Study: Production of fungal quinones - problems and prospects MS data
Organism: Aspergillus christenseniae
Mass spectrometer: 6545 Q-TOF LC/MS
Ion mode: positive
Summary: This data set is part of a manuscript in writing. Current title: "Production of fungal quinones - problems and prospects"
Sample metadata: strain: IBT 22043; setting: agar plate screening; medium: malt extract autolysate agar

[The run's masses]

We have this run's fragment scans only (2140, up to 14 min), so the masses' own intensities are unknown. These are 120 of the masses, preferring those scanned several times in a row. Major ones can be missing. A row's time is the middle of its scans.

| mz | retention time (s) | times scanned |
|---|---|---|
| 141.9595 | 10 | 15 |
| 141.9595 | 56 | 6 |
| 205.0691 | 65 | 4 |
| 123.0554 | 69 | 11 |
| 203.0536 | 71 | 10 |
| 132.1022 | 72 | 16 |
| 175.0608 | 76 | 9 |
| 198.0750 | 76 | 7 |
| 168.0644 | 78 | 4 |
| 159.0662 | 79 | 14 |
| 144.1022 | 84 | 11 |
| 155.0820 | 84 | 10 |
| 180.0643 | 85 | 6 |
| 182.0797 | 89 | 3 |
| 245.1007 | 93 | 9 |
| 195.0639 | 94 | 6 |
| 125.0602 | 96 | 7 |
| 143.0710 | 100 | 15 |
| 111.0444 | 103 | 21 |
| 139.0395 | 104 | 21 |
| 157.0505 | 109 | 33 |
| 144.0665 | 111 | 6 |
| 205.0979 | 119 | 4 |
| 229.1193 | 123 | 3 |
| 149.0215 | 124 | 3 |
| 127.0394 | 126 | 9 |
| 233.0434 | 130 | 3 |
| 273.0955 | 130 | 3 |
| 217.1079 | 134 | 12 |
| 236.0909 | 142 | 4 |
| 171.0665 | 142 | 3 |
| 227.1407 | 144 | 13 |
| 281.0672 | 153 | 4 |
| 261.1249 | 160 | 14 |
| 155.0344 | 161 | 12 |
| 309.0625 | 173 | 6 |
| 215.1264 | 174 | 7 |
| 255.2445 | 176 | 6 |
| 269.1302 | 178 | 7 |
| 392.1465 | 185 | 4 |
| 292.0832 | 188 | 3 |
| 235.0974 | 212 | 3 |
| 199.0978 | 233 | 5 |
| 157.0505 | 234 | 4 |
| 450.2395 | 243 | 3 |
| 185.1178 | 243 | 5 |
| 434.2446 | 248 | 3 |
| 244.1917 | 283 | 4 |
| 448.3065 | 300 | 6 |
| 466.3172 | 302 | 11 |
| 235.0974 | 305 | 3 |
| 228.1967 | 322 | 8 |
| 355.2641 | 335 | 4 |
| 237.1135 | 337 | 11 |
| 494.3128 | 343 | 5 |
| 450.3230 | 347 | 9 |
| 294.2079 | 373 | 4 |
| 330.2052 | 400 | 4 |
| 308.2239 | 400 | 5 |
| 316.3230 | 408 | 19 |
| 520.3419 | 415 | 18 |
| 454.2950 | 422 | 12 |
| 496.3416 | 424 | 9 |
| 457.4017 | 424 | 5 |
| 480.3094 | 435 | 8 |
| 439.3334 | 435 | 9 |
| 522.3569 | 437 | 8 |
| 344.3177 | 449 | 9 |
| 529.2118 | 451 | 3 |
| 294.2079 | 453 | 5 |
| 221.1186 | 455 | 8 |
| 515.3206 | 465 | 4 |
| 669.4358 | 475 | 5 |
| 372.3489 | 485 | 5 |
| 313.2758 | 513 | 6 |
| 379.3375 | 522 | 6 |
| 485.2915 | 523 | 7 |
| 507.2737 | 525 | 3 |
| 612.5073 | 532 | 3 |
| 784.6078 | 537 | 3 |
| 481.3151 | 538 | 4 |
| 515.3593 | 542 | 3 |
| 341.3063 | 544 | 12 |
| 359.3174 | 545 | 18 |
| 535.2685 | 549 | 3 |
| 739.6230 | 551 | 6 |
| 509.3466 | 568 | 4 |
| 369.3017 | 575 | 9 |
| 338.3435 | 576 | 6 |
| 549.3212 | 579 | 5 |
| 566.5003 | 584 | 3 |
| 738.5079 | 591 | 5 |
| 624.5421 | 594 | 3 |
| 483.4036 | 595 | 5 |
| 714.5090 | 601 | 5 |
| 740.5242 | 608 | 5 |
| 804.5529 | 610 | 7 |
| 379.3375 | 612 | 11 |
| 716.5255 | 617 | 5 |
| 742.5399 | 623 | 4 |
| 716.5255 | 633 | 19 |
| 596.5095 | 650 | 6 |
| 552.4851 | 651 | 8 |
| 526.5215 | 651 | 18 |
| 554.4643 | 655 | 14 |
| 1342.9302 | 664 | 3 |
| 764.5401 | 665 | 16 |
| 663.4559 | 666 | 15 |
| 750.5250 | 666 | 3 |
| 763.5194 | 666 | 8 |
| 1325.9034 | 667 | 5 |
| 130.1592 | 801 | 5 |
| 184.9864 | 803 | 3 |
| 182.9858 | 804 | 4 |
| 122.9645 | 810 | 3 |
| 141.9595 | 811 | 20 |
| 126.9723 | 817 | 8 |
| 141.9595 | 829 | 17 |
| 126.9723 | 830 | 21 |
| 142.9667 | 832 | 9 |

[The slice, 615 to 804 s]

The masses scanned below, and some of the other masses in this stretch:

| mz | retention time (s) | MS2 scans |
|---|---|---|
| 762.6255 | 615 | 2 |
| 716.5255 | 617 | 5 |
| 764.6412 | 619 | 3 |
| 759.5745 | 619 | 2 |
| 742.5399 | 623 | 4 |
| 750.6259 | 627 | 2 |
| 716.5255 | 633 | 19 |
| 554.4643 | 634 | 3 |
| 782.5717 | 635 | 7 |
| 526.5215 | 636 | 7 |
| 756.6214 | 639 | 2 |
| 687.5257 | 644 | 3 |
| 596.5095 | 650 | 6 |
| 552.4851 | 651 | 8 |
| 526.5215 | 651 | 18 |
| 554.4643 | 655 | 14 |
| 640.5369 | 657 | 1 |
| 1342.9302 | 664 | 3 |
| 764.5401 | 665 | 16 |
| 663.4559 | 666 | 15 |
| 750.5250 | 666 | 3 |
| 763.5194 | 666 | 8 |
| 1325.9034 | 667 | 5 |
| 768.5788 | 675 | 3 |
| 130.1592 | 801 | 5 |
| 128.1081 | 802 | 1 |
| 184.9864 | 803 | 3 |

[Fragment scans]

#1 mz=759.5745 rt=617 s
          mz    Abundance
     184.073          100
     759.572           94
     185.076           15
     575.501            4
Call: Likely the lipid PC 34:2 (C42H80NO8P, [M+H]+). What was isolated is the M+1 isotope of that ion.

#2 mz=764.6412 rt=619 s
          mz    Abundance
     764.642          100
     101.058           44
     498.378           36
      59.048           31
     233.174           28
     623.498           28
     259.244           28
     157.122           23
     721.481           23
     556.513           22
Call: Small ions: 157.122 C9H17O2+. No formula scored well. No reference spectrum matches.

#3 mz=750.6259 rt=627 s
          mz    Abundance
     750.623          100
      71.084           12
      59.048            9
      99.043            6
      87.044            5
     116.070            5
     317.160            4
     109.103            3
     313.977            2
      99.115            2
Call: Small ions: 116.070 C5H10NO2+, 87.044 C4H7O2+, 59.048 C3H7O+. No formula scored well. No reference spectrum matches.

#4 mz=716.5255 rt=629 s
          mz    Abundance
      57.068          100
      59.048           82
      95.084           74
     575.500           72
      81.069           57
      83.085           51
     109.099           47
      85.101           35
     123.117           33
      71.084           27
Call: The ion is C39H75NO8P+.
Assigned peaks: m/z 575.500 C37H67O4+; m/z 123.117 C9H15+; m/z 85.101 C6H13+; m/z 83.085 C6H11+; m/z 81.069 C6H9+; m/z 71.084 C5H11+; m/z 59.048 C3H7O+

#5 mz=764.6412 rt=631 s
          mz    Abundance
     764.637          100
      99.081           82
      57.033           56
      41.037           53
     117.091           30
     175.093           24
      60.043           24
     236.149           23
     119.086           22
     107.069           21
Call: Small ions: 99.081 C6H11O+, 57.033 C3H5O+. No formula scored well. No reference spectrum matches.

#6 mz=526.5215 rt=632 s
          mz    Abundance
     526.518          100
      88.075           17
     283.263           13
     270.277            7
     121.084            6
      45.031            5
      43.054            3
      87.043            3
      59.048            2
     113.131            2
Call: Ion formula probably C33H68NO3+.
Assigned peaks: m/z 526.518 C33H68NO3+ (precursor); m/z 270.277 C17H36NO+; m/z 113.131 C8H17+; m/z 88.075 C4H10NO+; m/z 87.043 C4H7O2+; m/z 43.054 C3H7+

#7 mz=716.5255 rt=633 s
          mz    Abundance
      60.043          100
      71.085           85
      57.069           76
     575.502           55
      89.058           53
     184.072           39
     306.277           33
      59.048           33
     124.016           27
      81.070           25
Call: The ion is C39H75NO8P+.
Assigned peaks: m/z 575.502 C37H67O4+; m/z 306.277 C20H36NO+; m/z 184.072 C5H15NO4P+; m/z 81.070 C6H9+; m/z 71.085 C5H11+; m/z 59.048 C3H7O+; m/z 57.069 C4H9+

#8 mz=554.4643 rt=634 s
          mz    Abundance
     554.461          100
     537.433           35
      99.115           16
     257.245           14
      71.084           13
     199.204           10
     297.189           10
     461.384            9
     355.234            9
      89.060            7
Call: Likely formula C29H60O8 ([M+NH4]+, ion C29H64NO8+). Likely class: Organooxygen compounds. This scan alone may not settle the call.
Assigned peaks: m/z 554.461 C29H64NO8+ (precursor); m/z 537.433 C29H61O8+ loss of NH3; m/z 297.189 C13H29O7+; m/z 257.245 C16H33O2+; m/z 199.204 C13H27O+
Structure candidates for C29H60O8 [M+NH4]+, most likely first: CCCCCCCCCCCCCCCOCCOCCOCCOCCOCCOCCOCCO, p=0.14; CCCCCCCCCCCCOCCOCCOCCOCCOCCCCCOCCOCCO, p=0.05; CCCCCCCCCCCCCOCC(C)OCC(C)OCCOCCOCCOCCOCCO, p=0.04; CCCCCCCCCCCCCCOCC(C)OCCOCCOCCOCCOCCOCCO, p=0.03; something else, p=0.74

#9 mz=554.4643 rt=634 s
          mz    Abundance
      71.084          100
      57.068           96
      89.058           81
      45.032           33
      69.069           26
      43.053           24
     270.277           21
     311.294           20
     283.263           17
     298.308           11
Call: Ion formula probably C29H64NO8+.
Assigned peaks: m/z 298.308 C19H40NO+; m/z 270.277 C17H36NO+; m/z 71.084 C5H11+; m/z 69.069 C5H9+

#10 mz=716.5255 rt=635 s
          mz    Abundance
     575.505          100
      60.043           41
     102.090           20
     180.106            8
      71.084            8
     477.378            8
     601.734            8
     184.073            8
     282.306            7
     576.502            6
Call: The ion is C39H75NO8P+.

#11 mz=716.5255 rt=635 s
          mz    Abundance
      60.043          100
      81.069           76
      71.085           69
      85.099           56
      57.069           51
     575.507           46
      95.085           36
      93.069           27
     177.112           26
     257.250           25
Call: Likely the lipid PE 34:2 (C39H74NO8P, [M+H]+).
Assigned peaks: m/z 95.085 C7H11+; m/z 93.069 C7H9+; m/z 81.069 C6H9+; m/z 71.085 C5H11+; m/z 60.043 C2H6NO+; m/z 57.069 C4H9+

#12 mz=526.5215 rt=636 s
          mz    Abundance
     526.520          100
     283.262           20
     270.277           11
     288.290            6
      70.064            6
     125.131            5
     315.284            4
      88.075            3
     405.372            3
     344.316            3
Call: Small ions: 125.131 C9H17+, 88.075 C4H10NO+, 70.064 C4H8N+. Commonly read as 70.064 (proline immonium), though other structures fit. No formula scored well. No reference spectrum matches.

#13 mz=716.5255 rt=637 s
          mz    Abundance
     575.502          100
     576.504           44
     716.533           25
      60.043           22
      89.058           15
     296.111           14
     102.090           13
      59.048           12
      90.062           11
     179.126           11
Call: The ion is C39H75NO8P+.

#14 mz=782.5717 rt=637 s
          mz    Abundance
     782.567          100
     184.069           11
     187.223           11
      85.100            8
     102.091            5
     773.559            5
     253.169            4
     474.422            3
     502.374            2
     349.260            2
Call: Ion formula probably C44H81NO8P+.

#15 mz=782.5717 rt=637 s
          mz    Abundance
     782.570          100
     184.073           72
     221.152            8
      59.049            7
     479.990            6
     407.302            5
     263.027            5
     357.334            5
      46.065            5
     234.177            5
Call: Small ions: 59.049 C3H7O+, 46.065 C2H8N+. No formula scored well. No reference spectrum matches.

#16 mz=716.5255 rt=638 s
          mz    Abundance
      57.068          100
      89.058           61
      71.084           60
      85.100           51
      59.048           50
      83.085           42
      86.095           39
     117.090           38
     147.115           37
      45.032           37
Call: Ion formula probably C39H75NO8P+. Much of the strong signal is not assigned to this ion.

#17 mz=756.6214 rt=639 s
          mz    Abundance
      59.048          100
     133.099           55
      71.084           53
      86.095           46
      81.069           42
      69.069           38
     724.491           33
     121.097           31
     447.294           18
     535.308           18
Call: Small ions: 86.095 C5H12N+, 81.069 C6H9+, 69.069 C5H9+, 59.048 C3H7O+. Commonly read as 86.095 (leucine or isoleucine immonium), though other structures fit. No formula scored well. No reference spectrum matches.

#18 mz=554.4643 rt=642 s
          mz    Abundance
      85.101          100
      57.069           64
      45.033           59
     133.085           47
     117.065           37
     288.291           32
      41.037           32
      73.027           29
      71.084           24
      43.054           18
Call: Ion formula probably C29H64NO8+.
Assigned peaks: m/z 85.101 C6H13+; m/z 71.084 C5H11+; m/z 57.069 C4H9+; m/z 45.033 C2H5O+; m/z 43.054 C3H7+
Structure candidates for C29H60O8 [M+NH4]+, most likely first: CCCCCCCCCCCCCCCOCCOCCOCCOCCOCCOCCOCCO, p=0.29; something else, p=0.71

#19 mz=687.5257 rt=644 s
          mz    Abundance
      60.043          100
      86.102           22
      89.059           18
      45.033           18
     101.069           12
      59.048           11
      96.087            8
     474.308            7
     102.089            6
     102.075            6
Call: Small ions: 89.059 C4H9O2+, 59.048 C3H7O+, 45.033 C2H5O+. Commonly read as 89.059 (polyethylene glycol unit), though other structures fit. No formula scored well. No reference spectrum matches.

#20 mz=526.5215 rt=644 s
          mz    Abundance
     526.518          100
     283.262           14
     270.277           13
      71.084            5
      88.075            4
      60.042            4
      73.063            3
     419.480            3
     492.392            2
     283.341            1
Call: Ion formula probably C33H68NO3+.
Assigned peaks: m/z 526.518 C33H68NO3+ (precursor); m/z 283.262 C18H35O2+; m/z 270.277 C17H36NO+; m/z 88.075 C4H10NO+; m/z 73.063 C4H9O+

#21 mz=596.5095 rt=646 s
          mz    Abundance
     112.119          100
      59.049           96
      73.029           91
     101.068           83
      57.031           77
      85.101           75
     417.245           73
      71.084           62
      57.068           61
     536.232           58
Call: Small ions: 85.101 C6H13+, 73.029 C3H5O2+, 59.049 C3H7O+. No formula scored well. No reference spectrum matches.

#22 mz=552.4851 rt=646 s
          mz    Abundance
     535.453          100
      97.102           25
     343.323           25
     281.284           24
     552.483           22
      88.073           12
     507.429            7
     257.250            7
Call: Tentatively CCCCCCCCCCCCCCCCCCOCCOCCOCCOCCOCCOCCO or a related isomer (C30H62O7, [M+NH4]+). This scan alone may not settle the call.
Assigned peaks: m/z 552.483 C30H66NO7+ (precursor); m/z 535.453 C30H63O7+ loss of NH3

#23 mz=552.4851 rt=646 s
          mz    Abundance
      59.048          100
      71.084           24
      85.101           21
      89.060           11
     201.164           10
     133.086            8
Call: Tentatively CCCCCCCCCCCCCCCCCCOCCOCCOCCOCCOCCOCCO or a related isomer (C30H62O7, [M+NH4]+). This scan alone may not settle the call.
Assigned peaks: m/z 85.101 C6H13+; m/z 59.048 C3H7O+

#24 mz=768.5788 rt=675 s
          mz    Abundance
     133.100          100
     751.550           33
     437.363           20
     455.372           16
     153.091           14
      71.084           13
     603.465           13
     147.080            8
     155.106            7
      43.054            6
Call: Likely formula C47H74O7 ([M+NH4]+, ion C47H78NO7+). This scan alone may not settle the call.
Assigned peaks: m/z 751.550 C47H75O7+ loss of NH3; m/z 455.372 C27H51O5+; m/z 437.363 C30H47NO+•; m/z 155.106 C9H15O2+; m/z 147.080 C10H11O+; m/z 133.100 C10H13+; m/z 43.054 C3H7+
Structure candidates for C47H74O7 [M+NH4]+, most likely first: CCCCCCCCCCCCCCCCCC(=O)OCC(O)C1OC(c2ccc(CCC)cc2)OC2C(CCC)OC(c3ccc(CCC)cc3)OC12 (in silico), p=0.06; CCCCCCCCCCCCCCCCCC(=O)OC(CO)C1OC(c2ccc(CCC)cc2)OC2C(CCC)OC(c3ccc(CCC)cc3)OC12 (in silico), p=0.04; something else, p=0.90

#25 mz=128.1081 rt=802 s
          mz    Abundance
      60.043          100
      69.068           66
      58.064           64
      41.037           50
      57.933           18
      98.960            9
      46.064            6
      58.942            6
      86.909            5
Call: No formula scored well. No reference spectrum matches.

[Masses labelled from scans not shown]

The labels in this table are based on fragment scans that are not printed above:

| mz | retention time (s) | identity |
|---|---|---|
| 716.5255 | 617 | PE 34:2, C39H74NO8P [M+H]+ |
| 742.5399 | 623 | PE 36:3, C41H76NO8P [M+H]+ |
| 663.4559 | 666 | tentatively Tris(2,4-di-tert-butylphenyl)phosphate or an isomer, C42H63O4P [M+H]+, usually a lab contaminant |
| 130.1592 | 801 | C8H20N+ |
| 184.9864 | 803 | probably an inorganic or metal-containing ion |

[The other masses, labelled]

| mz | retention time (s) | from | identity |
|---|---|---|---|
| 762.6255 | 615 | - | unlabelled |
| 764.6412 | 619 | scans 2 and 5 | unlabelled |
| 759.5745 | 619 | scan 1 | perhaps an isotope peak of C42H81NO8P+ |
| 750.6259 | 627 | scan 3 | unlabelled |
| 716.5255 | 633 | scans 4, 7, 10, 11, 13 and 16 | likely PE 34:2, C39H74NO8P [M+H]+ |
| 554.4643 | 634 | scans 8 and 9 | probably C29H60O8 [M+NH4]+ |
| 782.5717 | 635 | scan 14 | tentatively C44H81NO8P+ |
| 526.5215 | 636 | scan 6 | tentatively C33H68NO3+ |
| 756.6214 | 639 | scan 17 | unlabelled |
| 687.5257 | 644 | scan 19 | unlabelled |
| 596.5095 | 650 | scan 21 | unlabelled |
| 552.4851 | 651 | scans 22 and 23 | tentatively CCCCCCCCCCCCCCCCCCOCCOCCOCCOCCOCCOCCO or an isomer, C30H62O7 [M+NH4]+, usually a lab contaminant |
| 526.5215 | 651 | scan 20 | tentatively C33H68NO3+ |
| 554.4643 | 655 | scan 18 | tentatively C29H64NO8+ |
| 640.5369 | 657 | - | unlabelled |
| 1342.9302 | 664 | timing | probably [2M+NH4]+ of the molecule that gives 663.4559 (tentatively Tris(2,4-di-tert-butylphenyl)phosphate or an isomer), usually a lab contaminant |
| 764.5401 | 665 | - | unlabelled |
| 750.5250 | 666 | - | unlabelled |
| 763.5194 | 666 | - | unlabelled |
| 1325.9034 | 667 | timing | probably [2M+H]+ of the molecule that gives 663.4559 (tentatively Tris(2,4-di-tert-butylphenyl)phosphate or an isomer), usually a lab contaminant |
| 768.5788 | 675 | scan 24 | probably C47H74O7 [M+NH4]+ |
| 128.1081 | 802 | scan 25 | unlabelled |

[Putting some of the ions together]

- At 666 s, 3 masses probably come from one molecule, tentatively Tris(2,4-di-tert-butylphenyl)phosphate or an isomer (C42H63O4P), usually a lab contaminant: 663.4559 [M+H]+, 1325.9034 [2M+H]+ and 1342.9302 [2M+NH4]+.